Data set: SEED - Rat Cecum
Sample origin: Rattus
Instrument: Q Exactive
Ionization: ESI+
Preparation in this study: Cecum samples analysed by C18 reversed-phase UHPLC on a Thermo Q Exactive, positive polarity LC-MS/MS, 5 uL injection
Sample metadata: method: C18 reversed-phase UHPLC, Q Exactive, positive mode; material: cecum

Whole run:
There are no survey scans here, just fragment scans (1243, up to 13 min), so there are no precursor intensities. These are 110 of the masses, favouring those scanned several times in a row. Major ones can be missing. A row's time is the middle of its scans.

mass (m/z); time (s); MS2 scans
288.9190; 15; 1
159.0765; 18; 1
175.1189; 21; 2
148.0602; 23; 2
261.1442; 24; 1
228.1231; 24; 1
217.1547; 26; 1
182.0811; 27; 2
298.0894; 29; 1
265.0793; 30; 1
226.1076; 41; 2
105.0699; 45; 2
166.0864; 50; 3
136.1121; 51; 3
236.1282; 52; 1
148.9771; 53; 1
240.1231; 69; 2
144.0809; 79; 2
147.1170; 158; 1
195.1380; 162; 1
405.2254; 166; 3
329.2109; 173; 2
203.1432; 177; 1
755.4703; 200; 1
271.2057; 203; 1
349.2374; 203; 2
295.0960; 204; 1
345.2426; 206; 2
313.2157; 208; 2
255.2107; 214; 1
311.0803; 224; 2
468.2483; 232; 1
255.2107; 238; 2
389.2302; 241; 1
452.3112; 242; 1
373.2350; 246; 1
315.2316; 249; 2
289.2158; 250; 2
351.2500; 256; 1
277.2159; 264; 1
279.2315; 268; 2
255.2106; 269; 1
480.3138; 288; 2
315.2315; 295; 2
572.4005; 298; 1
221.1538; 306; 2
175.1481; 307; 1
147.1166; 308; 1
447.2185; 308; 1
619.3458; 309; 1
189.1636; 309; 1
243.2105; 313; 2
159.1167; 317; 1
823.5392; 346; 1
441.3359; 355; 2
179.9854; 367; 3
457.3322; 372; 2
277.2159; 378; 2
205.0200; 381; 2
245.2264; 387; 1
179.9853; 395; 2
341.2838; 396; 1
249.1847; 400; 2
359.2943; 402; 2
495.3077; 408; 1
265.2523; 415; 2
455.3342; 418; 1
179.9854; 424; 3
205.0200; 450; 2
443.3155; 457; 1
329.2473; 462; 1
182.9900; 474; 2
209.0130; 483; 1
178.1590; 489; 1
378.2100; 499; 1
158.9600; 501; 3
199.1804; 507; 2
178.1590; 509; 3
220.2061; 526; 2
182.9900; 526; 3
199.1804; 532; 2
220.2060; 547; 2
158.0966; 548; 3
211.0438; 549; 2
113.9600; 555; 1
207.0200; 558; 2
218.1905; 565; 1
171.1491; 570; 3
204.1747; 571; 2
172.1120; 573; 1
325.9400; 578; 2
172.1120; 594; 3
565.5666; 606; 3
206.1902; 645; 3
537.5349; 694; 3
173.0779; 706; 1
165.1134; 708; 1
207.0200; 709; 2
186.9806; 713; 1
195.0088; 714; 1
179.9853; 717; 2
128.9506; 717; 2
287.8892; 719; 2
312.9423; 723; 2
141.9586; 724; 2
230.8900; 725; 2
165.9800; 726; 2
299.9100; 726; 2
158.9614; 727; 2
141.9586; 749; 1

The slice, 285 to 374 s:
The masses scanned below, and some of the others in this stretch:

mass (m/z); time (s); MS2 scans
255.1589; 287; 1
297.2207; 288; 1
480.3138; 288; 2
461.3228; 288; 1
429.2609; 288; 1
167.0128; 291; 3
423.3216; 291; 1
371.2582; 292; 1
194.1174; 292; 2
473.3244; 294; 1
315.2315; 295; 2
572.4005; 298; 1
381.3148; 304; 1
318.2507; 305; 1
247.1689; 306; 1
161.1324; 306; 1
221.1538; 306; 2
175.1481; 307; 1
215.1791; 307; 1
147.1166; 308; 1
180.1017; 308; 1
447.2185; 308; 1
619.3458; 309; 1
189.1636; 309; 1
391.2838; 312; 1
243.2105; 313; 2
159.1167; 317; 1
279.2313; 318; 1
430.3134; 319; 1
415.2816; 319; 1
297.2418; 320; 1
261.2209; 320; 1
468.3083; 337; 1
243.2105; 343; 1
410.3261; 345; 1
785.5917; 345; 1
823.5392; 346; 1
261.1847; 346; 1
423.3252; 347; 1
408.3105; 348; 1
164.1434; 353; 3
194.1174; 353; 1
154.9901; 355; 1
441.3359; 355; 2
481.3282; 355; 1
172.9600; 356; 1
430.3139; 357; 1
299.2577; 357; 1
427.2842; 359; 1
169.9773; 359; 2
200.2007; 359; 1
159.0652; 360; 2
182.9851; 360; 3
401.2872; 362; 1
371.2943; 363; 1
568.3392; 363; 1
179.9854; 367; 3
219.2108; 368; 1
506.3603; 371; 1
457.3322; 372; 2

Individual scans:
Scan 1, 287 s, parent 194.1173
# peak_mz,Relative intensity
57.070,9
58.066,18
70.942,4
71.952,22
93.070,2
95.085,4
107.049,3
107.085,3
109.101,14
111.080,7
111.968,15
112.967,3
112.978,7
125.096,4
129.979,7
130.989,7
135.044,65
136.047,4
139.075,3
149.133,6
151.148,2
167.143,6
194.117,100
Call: C11H16NO2+; most likely C11H16NO2 as [M]+. No structure assigned.
Assigned peaks:
- m/z 194.117 precursor
- m/z 139.075 C8H11O2+
- m/z 135.044 C8H7O2+
- m/z 125.096 C8H13O+
- m/z 111.080 C7H11O+
- m/z 109.101 C8H13+
- m/z 107.085 C8H11+
- m/z 107.049 C7H7O+
- m/z 95.085 C7H11+
- m/z 58.066 C3H8N+
- m/z 57.070 C4H9+
Structure candidates for C11H16NO2 [M]+, most likely first:
- (4-carboxyphenyl)methyl-trimethylazanium, C[N+](C)(C)Cc1ccc(C(=O)O)cc1 48%
- (3-carboxyphenyl)methyl-trimethylazanium, C[N+](C)(C)Cc1cccc(C(=O)O)c1 3%
- other 49%

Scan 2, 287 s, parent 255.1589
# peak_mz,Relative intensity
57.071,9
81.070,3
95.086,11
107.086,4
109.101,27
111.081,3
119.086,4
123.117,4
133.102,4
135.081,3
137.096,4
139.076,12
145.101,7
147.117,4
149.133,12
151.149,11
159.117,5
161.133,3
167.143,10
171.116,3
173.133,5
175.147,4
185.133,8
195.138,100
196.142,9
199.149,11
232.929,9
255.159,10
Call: C14H23O4+; most likely C14H22O4 as [M+H]+. No structure assigned.
Assigned peaks:
- m/z 255.159 precursor
- m/z 195.138 C12H19O2+
- m/z 173.133 C13H17+
- m/z 167.143 C11H19O+
- m/z 159.117 C12H15+
- m/z 151.149 C11H19+
- m/z 149.133 C11H17+
- m/z 145.101 C11H13+
- m/z 139.076 C8H11O2+
- m/z 137.096 C9H13O+
- m/z 133.102 C10H13+
- m/z 109.101 C8H13+
- m/z 107.086 C8H11+
- m/z 95.086 C7H11+
- m/z 57.071 C4H9+

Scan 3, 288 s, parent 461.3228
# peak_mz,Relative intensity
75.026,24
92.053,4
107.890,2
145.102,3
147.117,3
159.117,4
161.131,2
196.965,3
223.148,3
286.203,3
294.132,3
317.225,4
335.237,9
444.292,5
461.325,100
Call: Small ions: 159.117 C12H15+, 147.117 C11H15+.

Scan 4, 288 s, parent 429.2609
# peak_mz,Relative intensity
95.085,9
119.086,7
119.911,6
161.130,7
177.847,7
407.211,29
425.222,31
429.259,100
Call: Tentative composition C24H38NaO5+. A better scan would help confirm this.

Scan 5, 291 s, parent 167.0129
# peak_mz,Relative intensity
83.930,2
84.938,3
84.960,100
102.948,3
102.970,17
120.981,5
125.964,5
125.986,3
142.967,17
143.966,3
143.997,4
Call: Likely inorganic or metal-containing ion.

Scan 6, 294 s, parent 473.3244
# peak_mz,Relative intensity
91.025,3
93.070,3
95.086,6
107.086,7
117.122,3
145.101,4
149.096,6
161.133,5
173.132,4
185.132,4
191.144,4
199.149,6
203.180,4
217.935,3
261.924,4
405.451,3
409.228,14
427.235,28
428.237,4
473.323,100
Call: Tentative composition C29H45O5+. A better scan would help confirm this.

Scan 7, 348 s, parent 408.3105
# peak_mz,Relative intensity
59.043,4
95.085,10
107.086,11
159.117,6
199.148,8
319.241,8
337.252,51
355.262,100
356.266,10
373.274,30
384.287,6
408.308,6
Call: C24H42NO4+; most likely C24H38O4 as [M+NH4]+. No structure assigned. Likely class: Steroids and steroid derivatives.
Assigned peaks:
- m/z 408.308 precursor
- m/z 373.274 C24H37O3+
- m/z 355.262 C24H35O2+
- m/z 337.252 C24H33O+
- m/z 319.241 C24H31+
- m/z 199.148 C15H19+
- m/z 159.117 C12H15+
- m/z 107.086 C8H11+
- m/z 95.085 C7H11+
Structure candidates for C24H38O4 [M+NH4]+, most likely first:
- 12alpha-hydroxy-3-oxo-5beta-cholan-24-oate, CC(CCC(=O)O)C1CCC2C3CCC4CC(=O)CCC4(C)C3CC(O)C12C 28%
- 7alpha-hydroxy-3-oxo-5beta-cholan-24-oate, CC(CCC(=O)O)C1CCC2C3C(O)CC4CC(=O)CCC4(C)C3CCC12C 21%
- CC(CCC(=O)O)C1CCC2C3CC(=O)C4CC(O)CCC4(C)C3CCC12C 3%
- other 48%

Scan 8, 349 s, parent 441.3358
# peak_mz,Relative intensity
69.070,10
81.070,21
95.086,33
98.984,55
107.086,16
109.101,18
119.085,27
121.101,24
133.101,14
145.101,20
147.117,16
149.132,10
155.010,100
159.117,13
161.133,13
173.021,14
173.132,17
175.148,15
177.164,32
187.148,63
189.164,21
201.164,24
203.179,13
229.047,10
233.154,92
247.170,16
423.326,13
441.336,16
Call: The ion is C29H45O3+. A better scan would help confirm this.
Assigned peaks:
- m/z 441.336 precursor
- m/z 423.326 C29H43O2+
- m/z 247.170 C16H23O2+
- m/z 233.154 C15H21O2+
- m/z 203.179 C15H23+
- m/z 201.164 C15H21+
- m/z 189.164 C14H21+
- m/z 187.148 C14H19+
- m/z 177.164 C13H21+
- m/z 175.148 C13H19+
- m/z 173.132 C13H17+
- m/z 161.133 C12H17+
- m/z 159.117 C12H15+
- m/z 149.132 C11H17+
- m/z 147.117 C11H15+
- m/z 145.101 C11H13+
- m/z 133.101 C10H13+
- m/z 121.101 C9H13+
- m/z 119.085 C9H11+
- m/z 109.101 C8H13+
- m/z 107.086 C8H11+
- m/z 95.086 C7H11+
- m/z 81.070 C6H9+
- m/z 69.070 C5H9+

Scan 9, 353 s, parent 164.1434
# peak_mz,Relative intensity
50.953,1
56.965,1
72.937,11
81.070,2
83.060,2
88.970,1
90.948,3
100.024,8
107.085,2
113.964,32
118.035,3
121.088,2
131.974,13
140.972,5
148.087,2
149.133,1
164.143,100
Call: Likely inorganic or metal-containing ion. A better scan would help confirm this.

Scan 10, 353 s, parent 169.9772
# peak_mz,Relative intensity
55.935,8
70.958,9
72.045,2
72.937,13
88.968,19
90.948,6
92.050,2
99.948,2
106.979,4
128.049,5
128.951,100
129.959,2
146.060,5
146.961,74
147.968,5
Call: Likely inorganic or metal-containing ion.

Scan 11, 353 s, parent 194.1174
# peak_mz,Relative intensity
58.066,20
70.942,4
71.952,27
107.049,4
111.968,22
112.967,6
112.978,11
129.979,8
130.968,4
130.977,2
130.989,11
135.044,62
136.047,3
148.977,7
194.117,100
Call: C11H16NO2+; most likely C11H16NO2 as [M]+. No structure assigned.

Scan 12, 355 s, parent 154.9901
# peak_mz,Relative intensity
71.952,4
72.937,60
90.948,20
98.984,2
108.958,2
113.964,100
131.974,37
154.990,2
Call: Likely inorganic or metal-containing ion.

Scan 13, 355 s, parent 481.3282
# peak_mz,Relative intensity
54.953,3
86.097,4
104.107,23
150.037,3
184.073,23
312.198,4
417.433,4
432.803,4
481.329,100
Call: Small ions: 104.107 C5H14NO+, 86.097 C5H12N+.

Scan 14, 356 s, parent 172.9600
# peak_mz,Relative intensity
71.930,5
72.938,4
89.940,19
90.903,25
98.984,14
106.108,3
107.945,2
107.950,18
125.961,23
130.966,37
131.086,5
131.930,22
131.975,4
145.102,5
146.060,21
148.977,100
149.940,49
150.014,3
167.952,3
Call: Likely inorganic or metal-containing ion.

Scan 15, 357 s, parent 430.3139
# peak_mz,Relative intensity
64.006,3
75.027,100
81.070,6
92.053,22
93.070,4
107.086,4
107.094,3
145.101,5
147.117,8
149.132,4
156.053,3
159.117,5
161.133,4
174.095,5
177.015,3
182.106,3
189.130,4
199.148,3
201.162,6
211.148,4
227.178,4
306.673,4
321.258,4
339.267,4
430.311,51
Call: C27H44NOS+; most likely C27H47NO3S as [M+H-2H2O]+. No structure assigned.
Assigned peaks:
- m/z 430.311 precursor
- m/z 174.095 C8H16NOS+
- m/z 159.117 C12H15+
- m/z 147.117 C11H15+
- m/z 145.101 C11H13+
- m/z 107.086 C8H11+
- m/z 93.070 C7H9+
- m/z 92.053 C3H10NS+
- m/z 81.070 C6H9+
- m/z 75.027 C3H7S+
Structure candidates for C27H47NO3S [M+H-2H2O]+, most likely first:
- CSCCNC(=O)CCC(C)C1CCC2C3C(O)CC4CC(O)CCC4(C)C3CCC12C 24%
- CSCCNC(=O)CCC(C)C1CCC2C3CC(O)C4CC(O)CCC4(C)C3CCC12C (in silico) 11%
- CSCCNC(=O)CCC(C)C1CCC2C3CCC4CC(O)CCC4(C)C3CC(O)C12C 4%
- other 61%

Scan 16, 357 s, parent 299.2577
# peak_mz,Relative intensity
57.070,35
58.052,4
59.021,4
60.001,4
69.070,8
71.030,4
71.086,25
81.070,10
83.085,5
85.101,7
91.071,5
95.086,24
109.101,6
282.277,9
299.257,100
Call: Probably MG 15:0, C18H36O4, as [M+H-H2O]+.
Assigned peaks:
- m/z 299.257 precursor
- m/z 109.101 C8H13+
- m/z 95.086 C7H11+
- m/z 85.101 C6H13+
- m/z 83.085 C6H11+
- m/z 81.070 C6H9+
- m/z 71.086 C5H11+
- m/z 69.070 C5H9+
- m/z 57.070 C4H9+

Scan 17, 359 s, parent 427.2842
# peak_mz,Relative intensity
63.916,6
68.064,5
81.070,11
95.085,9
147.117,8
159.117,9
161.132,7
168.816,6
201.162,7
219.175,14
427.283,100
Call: Tentative composition C27H39O4+.
Assigned peaks:
- m/z 427.283 precursor
- m/z 161.132 C12H17+
- m/z 159.117 C12H15+
- m/z 147.117 C11H15+
- m/z 95.085 C7H11+
- m/z 81.070 C6H9+
Structure candidates for C27H38O4 [M+H]+, most likely first:
- Virenscarotin B, CC(C)=CCc1cc(C2OC3CC4(C)CC=C(C)CCC4C3(C(C)(C)O)O2)ccc1O 11%
- Virenscarotin A, CC(C)=CCc1cc(C2OC3C(O)C4(C)CC=C(C)CCC4C3(C(C)C)O2)ccc1O 5%
- other 84%

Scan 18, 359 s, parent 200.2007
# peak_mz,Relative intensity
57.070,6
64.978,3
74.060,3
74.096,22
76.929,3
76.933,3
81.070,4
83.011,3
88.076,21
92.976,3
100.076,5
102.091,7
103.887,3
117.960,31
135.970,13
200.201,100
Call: C12H26NO+; most likely C12H25NO as [M+H]+. No structure assigned.
Assigned peaks:
- m/z 200.201 precursor
- m/z 102.091 C5H12NO+
- m/z 100.076 C5H10NO+
- m/z 88.076 C4H10NO+
- m/z 81.070 C6H9+
- m/z 74.096 C4H12N+
- m/z 74.060 C3H8NO+
- m/z 57.070 C4H9+
Structure candidates for C12H25NO [M+H]+, most likely first:
- N,N-diethyloctanamide, CCCCCCCC(=O)N(CC)CC 9%
- Dodecanamide, CCCCCCCCCCCC(N)=O 7%
- other 84%

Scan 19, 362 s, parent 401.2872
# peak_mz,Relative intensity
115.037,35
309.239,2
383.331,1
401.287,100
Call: C20H42NaO6+; most likely C20H42O6 as [M+Na]+. No structure assigned.
Assigned peaks:
- m/z 401.287 precursor
- m/z 309.239 C17H34NaO3+
- m/z 115.037 C3H8NaO3+

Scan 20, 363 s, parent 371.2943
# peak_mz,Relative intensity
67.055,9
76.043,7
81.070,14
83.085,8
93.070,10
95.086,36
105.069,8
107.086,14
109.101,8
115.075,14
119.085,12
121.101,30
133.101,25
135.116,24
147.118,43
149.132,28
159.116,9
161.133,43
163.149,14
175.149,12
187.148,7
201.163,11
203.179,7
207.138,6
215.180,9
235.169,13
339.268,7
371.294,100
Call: Likely Methyl Deoxycholate, COC(=O)CCC(C)C1CCC2C3CCC4CC(O)CCC4(C)C3CC(O)C12C or a close isomer (C25H42O4, [M+H-2H2O]+).
Assigned peaks:
- m/z 371.294 precursor
- m/z 339.268 C24H35O+
- m/z 235.169 C15H23O2+
- m/z 215.180 C16H23+
- m/z 207.138 C13H19O2+
- m/z 203.179 C15H23+
- m/z 201.163 C15H21+
- m/z 187.148 C14H19+
- m/z 175.149 C13H19+
- m/z 163.149 C12H19+
- m/z 161.133 C12H17+
- m/z 159.116 C12H15+
- m/z 149.132 C11H17+
- m/z 147.118 C11H15+
- m/z 135.116 C10H15+
- m/z 133.101 C10H13+
- m/z 121.101 C9H13+
- m/z 119.085 C9H11+
- m/z 115.075 C6H11O2+
- m/z 109.101 C8H13+
- m/z 107.086 C8H11+
- m/z 105.069 C8H9+
- m/z 95.086 C7H11+
- m/z 93.070 C7H9+
- m/z 83.085 C6H11+
- m/z 81.070 C6H9+
- m/z 67.055 C5H7+
Structure candidates, most likely first:
- Methyl Deoxycholate, COC(=O)CCC(C)C1CCC2C3CCC4CC(O)CCC4(C)C3CC(O)C12C as [M+H-2H2O]+ 28%
- COC(=O)CCC(C)C1CCC2C3C(O)CC4CC(O)CCC4(C)C3CCC12C as [M+H-2H2O]+ 6%
- COC(=O)CCC(C)C1CCC2C3CCC4C=CCCC4(C)C3CC(O)C12C as [M+H-H2O]+ 5%
- COC(=O)CCC(C)C1CCC2C3CCC4CC(O)CCC4(C)C3C(O)CC12C as [M+H-2H2O]+ 5%
- CC(CCC(=O)O)C1(C)CCC2C3C(O)CC4CC(O)CCC4(C)C3CCC21C as [M+H-2H2O]+ 3%
- other 53%

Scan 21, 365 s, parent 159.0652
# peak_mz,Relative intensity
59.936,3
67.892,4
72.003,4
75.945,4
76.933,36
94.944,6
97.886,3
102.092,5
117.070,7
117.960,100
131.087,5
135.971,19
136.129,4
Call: Likely inorganic or metal-containing ion.

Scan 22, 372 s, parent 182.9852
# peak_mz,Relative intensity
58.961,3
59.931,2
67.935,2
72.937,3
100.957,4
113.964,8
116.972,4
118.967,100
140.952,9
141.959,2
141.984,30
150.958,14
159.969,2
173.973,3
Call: Likely inorganic or metal-containing ion.

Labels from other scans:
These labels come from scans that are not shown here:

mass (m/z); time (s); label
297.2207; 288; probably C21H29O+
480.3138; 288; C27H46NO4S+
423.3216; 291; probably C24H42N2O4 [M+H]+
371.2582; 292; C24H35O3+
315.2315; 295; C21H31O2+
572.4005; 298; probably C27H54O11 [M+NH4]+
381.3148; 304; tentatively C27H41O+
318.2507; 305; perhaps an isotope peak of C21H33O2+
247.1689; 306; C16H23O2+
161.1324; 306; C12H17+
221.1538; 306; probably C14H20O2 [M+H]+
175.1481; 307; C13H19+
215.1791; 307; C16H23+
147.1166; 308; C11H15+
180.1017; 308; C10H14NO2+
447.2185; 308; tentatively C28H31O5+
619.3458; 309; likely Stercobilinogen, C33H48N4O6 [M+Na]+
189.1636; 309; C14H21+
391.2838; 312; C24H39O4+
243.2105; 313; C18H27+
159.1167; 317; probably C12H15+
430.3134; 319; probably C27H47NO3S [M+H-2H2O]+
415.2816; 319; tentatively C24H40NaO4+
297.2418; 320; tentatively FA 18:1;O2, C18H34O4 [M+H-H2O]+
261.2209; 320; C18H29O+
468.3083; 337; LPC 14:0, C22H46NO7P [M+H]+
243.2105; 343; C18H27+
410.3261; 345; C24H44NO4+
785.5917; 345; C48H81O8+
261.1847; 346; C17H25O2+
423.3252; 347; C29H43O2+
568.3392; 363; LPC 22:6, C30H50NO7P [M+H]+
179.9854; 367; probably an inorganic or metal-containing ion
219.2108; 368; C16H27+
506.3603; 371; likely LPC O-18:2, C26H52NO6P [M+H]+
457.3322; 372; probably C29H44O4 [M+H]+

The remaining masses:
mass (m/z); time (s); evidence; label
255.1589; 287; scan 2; probably C14H22O4 [M+H]+
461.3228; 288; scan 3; unknown
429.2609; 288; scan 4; tentatively C24H38NaO5+
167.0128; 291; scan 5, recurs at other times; probably an inorganic or metal-containing ion (perhaps background, or a peak's tail)
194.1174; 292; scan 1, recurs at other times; probably C11H16NO2 [M]+ (perhaps background, or a peak's tail)
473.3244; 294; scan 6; tentatively C29H45O5+
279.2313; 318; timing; probably [M+H-2H2O]+ of the molecule that gives 297.2418 (tentatively FA 18:1;O2)
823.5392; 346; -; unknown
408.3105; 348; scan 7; probably C24H38O4 [M+NH4]+
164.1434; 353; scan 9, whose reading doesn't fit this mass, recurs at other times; unknown (perhaps background, or a peak's tail)
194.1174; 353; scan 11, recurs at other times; probably C11H16NO2 [M]+ (perhaps background, or a peak's tail)
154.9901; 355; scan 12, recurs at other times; probably an inorganic or metal-containing ion (perhaps background, or a peak's tail)
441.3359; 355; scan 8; probably C29H45O3+
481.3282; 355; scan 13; unknown
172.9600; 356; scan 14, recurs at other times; probably an inorganic or metal-containing ion (perhaps background, or a peak's tail)
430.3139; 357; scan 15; probably C27H47NO3S [M+H-2H2O]+
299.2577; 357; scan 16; likely MG 15:0, C18H36O4 [M+H-H2O]+
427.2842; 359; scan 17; tentatively C27H39O4+
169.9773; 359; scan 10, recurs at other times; probably an inorganic or metal-containing ion (perhaps background, or a peak's tail)
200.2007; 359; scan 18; probably C12H25NO [M+H]+
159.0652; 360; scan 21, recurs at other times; probably an inorganic or metal-containing ion (perhaps background, or a peak's tail)
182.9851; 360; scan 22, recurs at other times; probably an inorganic or metal-containing ion (perhaps background, or a peak's tail)
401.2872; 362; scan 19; probably C20H42O6 [M+Na]+
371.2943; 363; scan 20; likely Methyl Deoxycholate or an isomer, C25H42O4 [M+H-2H2O]+

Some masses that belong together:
- At 320 s, 2 masses probably come from one molecule, tentatively FA 18:1;O2 (C18H34O4): 297.2418 [M+H-H2O]+ and 279.2313 [M+H-2H2O]+.